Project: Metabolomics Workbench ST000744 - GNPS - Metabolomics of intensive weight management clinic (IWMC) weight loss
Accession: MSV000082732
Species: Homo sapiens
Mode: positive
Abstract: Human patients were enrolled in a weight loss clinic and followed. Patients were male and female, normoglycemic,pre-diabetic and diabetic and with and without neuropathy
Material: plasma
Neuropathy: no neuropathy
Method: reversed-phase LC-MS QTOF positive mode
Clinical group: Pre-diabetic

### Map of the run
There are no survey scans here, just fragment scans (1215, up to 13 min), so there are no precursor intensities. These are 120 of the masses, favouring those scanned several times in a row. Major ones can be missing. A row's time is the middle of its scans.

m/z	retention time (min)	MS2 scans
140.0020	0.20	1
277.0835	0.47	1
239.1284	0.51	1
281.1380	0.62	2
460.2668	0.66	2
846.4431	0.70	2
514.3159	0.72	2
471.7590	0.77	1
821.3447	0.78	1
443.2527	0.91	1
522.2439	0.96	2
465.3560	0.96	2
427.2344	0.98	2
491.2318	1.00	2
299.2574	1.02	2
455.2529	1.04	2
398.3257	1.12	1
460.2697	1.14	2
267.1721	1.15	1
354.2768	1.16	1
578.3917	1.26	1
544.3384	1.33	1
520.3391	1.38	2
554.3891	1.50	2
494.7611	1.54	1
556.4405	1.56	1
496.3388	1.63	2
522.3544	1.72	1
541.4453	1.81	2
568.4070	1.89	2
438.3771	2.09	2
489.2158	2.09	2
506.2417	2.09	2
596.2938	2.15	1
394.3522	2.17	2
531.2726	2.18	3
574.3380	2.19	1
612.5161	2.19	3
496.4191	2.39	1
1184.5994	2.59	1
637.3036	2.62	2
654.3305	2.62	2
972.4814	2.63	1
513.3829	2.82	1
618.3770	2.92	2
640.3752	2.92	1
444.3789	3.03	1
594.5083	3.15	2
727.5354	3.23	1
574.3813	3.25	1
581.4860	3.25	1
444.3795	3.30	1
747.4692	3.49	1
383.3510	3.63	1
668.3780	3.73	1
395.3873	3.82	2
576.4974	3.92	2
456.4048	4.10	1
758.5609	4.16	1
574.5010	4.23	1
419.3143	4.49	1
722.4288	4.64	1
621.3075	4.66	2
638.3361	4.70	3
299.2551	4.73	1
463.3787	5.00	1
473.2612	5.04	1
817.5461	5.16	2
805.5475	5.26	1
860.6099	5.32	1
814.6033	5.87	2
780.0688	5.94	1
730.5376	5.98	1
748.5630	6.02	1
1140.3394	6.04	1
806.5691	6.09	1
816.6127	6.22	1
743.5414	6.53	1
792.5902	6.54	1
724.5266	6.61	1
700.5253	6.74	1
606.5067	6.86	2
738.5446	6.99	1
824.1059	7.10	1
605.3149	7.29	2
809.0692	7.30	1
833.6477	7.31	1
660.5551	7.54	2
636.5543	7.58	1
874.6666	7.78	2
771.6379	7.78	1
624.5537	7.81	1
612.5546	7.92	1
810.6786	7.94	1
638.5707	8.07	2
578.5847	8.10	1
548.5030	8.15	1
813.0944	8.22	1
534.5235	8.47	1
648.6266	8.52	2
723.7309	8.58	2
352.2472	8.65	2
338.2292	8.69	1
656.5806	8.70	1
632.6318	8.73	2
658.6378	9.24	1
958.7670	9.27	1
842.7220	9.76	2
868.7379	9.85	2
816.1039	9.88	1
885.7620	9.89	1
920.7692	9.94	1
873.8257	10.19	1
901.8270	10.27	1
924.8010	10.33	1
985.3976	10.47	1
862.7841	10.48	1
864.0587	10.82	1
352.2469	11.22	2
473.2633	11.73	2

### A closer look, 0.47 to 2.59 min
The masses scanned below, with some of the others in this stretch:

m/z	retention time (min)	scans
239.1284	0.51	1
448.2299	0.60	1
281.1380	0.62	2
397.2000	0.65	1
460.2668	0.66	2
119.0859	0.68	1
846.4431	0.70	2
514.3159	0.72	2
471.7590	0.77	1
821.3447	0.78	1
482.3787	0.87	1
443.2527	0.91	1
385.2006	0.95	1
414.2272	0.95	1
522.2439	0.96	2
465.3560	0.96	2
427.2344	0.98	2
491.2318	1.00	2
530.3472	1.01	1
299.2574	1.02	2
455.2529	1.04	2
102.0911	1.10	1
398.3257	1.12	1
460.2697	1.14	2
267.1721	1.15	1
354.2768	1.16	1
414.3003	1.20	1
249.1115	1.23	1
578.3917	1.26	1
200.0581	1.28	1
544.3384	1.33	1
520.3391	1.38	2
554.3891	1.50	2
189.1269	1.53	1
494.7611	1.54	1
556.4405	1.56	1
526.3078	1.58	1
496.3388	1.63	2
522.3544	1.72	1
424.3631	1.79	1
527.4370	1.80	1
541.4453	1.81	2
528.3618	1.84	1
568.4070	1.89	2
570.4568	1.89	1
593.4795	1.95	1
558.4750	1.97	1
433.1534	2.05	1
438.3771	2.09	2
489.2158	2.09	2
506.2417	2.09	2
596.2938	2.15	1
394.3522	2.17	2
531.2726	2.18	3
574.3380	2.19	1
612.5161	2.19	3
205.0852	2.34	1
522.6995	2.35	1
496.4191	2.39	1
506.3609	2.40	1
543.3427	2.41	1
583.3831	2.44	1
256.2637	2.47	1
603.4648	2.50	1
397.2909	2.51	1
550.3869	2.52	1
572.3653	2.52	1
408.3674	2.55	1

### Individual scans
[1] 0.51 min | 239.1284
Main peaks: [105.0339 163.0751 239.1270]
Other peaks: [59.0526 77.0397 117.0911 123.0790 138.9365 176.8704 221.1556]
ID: Ion C13H19O4+, likely [M+H]+ of C13H18O4; structure open. Estimated probability 0.96.
Peak assignments: m/z 105.0339 C7H5O+; m/z 163.0751 C10H11O2+ (C3H8O2 lost); m/z 239.1270 precursor

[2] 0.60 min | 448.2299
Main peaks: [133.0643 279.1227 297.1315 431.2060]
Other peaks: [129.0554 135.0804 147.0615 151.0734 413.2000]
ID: Ion C24H34NO7+, likely [M+NH4]+ of C24H30O7; structure open. Estimated probability 0.97.
Peak assignments: m/z 133.0643 C9H9O+; m/z 279.1227 C15H19O5+; m/z 297.1315 C15H21O6+; m/z 431.2060 C24H31O7+ (NH3 lost)

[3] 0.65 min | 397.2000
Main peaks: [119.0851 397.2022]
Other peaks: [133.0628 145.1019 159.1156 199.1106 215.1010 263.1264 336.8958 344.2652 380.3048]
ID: Composition C24H29O5+; not identified further. Estimated probability 0.96.
Structure candidates for C24H30O6 [M+H-H2O]+, most likely first: Dimethyldibenzylidene sorbitol, Cc1ccc(C2OC3COC(c4ccc(C)c(C)c4)OC3C(C(O)CO)O2)cc1C, p=21%; Cc1ccc(C)c(C2OC3COC(c4cc(C)ccc4C)OC3C(C(O)CO)O2)c1, p=7%; none of these, p=72%
Peak assignments: m/z 119.0851 C9H11+; m/z 263.1264 C15H19O4+; m/z 397.2022 precursor

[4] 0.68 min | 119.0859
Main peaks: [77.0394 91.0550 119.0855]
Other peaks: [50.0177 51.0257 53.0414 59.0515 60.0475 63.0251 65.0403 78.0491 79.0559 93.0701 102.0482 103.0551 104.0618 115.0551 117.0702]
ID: Composition C9H11+; not identified further. Estimated probability 1.00. Class: Benzene and substituted derivatives. Possibly formed in the source.
Peak assignments: m/z 77.0394 C6H5+ (C3H6 lost); m/z 91.0550 C7H7+ (C2H4 lost); m/z 93.0701 C7H9+ (C2H2 lost); m/z 103.0551 C8H7+ (CH4 lost); m/z 104.0618 C8H8+•; m/z 119.0855 precursor

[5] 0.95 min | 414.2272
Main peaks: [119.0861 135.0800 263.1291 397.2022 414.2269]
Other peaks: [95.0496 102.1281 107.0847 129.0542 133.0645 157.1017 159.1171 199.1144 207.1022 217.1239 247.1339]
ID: Ion C24H32NO5+, likely [M+NH4]+ of C24H28O5; structure open. Estimated probability 0.88.
Peak assignments: m/z 107.0847 C8H11+; m/z 119.0861 C9H11+; m/z 133.0645 C9H9O+; m/z 135.0800 C9H11O+; m/z 247.1339 C15H19O3+; m/z 263.1291 C15H19O4+; m/z 397.2022 C24H29O5+ (NH3 lost); m/z 414.2269 precursor

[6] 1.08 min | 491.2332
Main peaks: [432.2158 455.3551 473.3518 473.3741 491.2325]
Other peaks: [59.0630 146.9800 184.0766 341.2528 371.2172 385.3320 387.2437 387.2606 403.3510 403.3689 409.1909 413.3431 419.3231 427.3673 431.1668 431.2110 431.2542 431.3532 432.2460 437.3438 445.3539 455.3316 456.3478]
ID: Ion formula probably C24H35N4O5S+. The call may need more than this one scan.

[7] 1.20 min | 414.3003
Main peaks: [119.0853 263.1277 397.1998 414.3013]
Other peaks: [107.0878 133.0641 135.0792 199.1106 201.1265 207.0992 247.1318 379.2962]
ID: Ion formula probably C26H40NO3+. Much of the strong signal is not assigned to this ion.

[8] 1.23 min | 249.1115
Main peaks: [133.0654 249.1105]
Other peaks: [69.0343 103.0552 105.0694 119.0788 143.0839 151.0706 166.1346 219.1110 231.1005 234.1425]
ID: Composition C14H17O4+; not identified further. Estimated probability 1.00.
Peak assignments: m/z 105.0694 C8H9+; m/z 133.0654 C9H9O+; m/z 231.1005 C14H15O3+ (H2O lost); m/z 249.1105 precursor

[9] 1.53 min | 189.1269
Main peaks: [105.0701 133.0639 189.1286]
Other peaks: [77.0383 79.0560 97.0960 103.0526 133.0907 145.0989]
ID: Composition C13H17O+; not identified further. Estimated probability 0.99.
Peak assignments: m/z 77.0383 C6H5+; m/z 105.0701 C8H9+ (C5H8O lost); m/z 133.0639 C9H9O+ (C4H8 lost); m/z 189.1286 precursor

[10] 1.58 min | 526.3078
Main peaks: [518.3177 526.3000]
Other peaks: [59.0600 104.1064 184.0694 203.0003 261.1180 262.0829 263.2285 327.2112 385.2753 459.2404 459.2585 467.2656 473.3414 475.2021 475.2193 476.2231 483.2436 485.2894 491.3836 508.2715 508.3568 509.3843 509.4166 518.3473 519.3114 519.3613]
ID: Small ions: 104.1064 C5H14NO+, 59.0600 C2H7N2+.

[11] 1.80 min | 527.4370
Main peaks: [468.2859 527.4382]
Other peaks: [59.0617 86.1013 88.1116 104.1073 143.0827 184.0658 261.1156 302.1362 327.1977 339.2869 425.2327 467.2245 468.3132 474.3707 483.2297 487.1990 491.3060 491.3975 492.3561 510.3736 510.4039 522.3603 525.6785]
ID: Small ions: 104.1073 C5H14NO+, 88.1116 C5H14N+.

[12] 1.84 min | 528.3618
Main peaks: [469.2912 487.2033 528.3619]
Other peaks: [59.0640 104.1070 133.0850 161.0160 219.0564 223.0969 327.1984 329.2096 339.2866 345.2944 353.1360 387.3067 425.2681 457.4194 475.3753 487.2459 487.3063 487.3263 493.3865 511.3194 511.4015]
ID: Losses from the precursor: C3H9N to 469.2912. Small ions: 104.1070 C5H14NO+.

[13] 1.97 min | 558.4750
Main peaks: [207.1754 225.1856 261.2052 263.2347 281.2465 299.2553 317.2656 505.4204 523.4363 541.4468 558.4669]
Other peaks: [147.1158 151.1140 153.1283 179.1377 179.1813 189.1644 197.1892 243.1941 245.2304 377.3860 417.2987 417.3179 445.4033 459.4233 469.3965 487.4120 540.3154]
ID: Losses from the precursor: NH3 to 541.4468, H2O + NH3 to 523.4363.

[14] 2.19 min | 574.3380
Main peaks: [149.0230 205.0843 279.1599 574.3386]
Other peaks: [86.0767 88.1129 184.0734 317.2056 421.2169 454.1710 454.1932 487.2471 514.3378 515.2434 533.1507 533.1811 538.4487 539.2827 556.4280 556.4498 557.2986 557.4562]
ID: No confident match or formula.

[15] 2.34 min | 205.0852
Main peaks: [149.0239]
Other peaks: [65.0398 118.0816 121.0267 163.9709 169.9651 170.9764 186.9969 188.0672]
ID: Likely Monobutyl phthalate, CCCCOC(=O)c1ccccc1C(=O)O or a close isomer (C12H14O4, [M+H-H2O]+). Estimated probability 0.82. Class: Benzene and substituted derivatives.
Structure candidates for C12H14O4 [M+H-H2O]+, most likely first: Monobutyl phthalate, CCCCOC(=O)c1ccccc1C(=O)O, p=39%; none of these, p=61%
Peak assignments: m/z 149.0239 C8H5O3+ (C4H8 lost)

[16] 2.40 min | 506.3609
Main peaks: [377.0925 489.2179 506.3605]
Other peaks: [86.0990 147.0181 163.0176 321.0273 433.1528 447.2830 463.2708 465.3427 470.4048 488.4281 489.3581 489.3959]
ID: Ion formula probably C26H53NO6P+.

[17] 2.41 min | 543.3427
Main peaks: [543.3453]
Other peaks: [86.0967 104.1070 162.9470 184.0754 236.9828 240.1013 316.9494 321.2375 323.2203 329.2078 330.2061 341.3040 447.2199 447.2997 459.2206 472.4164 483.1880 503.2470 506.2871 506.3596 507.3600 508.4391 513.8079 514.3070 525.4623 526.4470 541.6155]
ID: Small ions: 104.1070 C5H14NO+, 86.0967 C5H12N+.

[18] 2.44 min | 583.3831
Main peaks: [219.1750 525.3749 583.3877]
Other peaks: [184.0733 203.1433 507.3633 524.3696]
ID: Ion formula probably C33H51N4O5+. Estimated probability 0.57.
Structure candidates for C33H47N3O5 [M+NH4]+, most likely first: CC(C)(C)c1cc(Cn2c(=O)[nH]c(=O)n(Cc3cc(C(C)(C)C)c(O)c(C(C)(C)C)c3)c2=O)cc(C(C)(C)C)c1O, p=46%; none of these, p=54%
Peak assignments: m/z 219.1750 C15H23O+; m/z 583.3877 precursor

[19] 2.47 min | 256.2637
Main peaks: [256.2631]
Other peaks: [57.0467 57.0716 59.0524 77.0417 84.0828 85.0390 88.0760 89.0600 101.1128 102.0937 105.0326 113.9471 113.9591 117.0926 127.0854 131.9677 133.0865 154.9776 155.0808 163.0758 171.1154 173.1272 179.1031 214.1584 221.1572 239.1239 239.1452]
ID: Ion formula probably C16H34NO+.

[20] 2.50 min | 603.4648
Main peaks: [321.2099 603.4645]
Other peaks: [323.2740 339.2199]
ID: Tentative formulas, best first: C34H67O6S+, score 0.31.

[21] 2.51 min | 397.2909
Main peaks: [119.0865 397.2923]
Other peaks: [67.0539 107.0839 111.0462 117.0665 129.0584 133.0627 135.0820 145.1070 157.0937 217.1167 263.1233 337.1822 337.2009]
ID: Composition C21H42NaO5+; not identified further. Another ion of the same compound would help confirm this.

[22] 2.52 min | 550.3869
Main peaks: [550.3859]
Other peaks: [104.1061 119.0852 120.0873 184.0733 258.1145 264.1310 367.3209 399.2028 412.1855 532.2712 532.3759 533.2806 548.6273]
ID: Fragments are those of a lysophosphatidylcholine. Mass fits LPC 20:1, C28H56NO7P, as [M+H]+.
Peak assignments: m/z 104.1061 C5H14NO+; m/z 119.0852 C9H11+; m/z 184.0733 C5H15NO4P+; m/z 367.3209 C23H43O3+; m/z 532.3759 C28H55NO6P+ (H2O lost); m/z 550.3859 precursor

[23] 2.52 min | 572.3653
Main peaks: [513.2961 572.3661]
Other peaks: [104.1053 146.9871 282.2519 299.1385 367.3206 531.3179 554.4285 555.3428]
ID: Appears at about the same time as scan 22, and together they fit one molecule, C28H56NO7P, as [M+H]+ there and [M+Na]+ here. That would make the ion C28H56NNaO7P+.
Peak assignments: m/z 513.2961 C25H47NaO7P+ (C3H9N lost); m/z 572.3661 precursor

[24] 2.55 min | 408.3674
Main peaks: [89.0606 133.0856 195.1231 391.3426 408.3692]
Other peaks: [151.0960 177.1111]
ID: Tentatively 2-[2-[2-(2-tetradecoxyethoxy)ethoxy]ethoxy]ethanol, CCCCCCCCCCCCCCOCCOCCOCCOCCO or a related isomer (C22H46O5, [M+NH4]+). Estimated probability 0.51. Class: Organooxygen compounds.
Peak assignments: m/z 195.1231 C8H19O5+; m/z 391.3426 C22H47O5+ (NH3 lost); m/z 408.3692 precursor

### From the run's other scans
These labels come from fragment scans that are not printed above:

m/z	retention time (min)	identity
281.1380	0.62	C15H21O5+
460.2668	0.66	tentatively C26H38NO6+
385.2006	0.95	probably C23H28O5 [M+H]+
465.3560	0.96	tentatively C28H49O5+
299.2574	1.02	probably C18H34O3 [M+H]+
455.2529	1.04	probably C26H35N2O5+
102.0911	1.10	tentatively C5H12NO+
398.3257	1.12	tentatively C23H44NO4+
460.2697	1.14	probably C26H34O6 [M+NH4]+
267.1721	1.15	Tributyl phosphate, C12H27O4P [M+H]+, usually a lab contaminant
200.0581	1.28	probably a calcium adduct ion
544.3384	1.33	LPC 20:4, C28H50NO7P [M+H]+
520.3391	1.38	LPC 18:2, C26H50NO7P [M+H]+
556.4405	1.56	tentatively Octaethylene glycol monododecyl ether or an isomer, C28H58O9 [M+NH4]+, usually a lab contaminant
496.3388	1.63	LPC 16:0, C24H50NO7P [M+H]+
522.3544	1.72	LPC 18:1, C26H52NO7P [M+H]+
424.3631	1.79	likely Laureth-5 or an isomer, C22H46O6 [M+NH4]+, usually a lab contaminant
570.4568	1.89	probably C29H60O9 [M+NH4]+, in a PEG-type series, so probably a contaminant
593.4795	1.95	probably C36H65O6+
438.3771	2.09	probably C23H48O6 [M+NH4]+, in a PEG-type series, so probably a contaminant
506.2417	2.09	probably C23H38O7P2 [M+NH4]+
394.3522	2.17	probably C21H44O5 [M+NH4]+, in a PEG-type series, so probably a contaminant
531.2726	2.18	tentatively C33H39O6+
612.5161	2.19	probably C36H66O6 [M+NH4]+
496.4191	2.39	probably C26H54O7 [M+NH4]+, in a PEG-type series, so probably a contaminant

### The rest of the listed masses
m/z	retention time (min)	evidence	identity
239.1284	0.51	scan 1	probably C13H18O4 [M+H]+
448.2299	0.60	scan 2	probably C24H30O7 [M+NH4]+
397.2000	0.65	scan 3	C24H29O5+
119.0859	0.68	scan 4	C9H11+
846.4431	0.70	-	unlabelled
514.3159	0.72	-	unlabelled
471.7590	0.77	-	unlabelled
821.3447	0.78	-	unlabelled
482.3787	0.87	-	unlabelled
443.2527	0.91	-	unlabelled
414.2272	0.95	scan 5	probably C24H28O5 [M+NH4]+
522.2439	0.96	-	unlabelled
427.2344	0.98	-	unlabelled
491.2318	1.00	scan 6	tentatively C24H35N4O5S+
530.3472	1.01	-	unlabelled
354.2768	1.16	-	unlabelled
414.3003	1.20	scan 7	tentatively C26H40NO3+ (the spectrum may be mixed)
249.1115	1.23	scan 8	C14H17O4+
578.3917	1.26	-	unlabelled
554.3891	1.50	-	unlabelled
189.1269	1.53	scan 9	C13H17O+
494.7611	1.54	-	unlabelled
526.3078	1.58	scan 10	unlabelled
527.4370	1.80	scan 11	unlabelled
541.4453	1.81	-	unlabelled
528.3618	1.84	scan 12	unlabelled
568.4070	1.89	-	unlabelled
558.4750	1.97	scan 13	unlabelled
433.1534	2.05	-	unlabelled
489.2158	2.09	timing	probably [M+H]+ of the molecule that gives 506.2417 (C23H38O7P2)
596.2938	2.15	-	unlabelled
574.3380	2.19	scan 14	unlabelled
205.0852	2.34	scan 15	likely Monobutyl phthalate or an isomer, C12H14O4 [M+H-H2O]+, usually a lab contaminant
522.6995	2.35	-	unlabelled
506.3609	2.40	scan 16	tentatively C26H53NO6P+
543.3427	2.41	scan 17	unlabelled
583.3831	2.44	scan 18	tentatively C33H51N4O5+
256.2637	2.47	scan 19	tentatively C16H34NO+
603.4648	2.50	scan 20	unlabelled
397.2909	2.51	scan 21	probably C21H42NaO5+
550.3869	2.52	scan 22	LPC 20:1, C28H56NO7P [M+H]+
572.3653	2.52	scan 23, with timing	probably [M+Na]+ of the molecule that gives 550.3869 (LPC 20:1)
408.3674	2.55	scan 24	tentatively 2-[2-[2-(2-tetradecoxyethoxy)ethoxy]ethoxy]ethanol or an isomer, C22H46O5 [M+NH4]+, usually a lab contaminant

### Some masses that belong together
- At 2.09 min, 2 masses probably come from one molecule, C23H38O7P2: 506.2417 [M+NH4]+ and 489.2158 [M+H]+.
- At 2.52 min, 2 masses probably come from one molecule, LPC 20:1 (C28H56NO7P): 550.3869 [M+H]+ and 572.3653 [M+Na]+.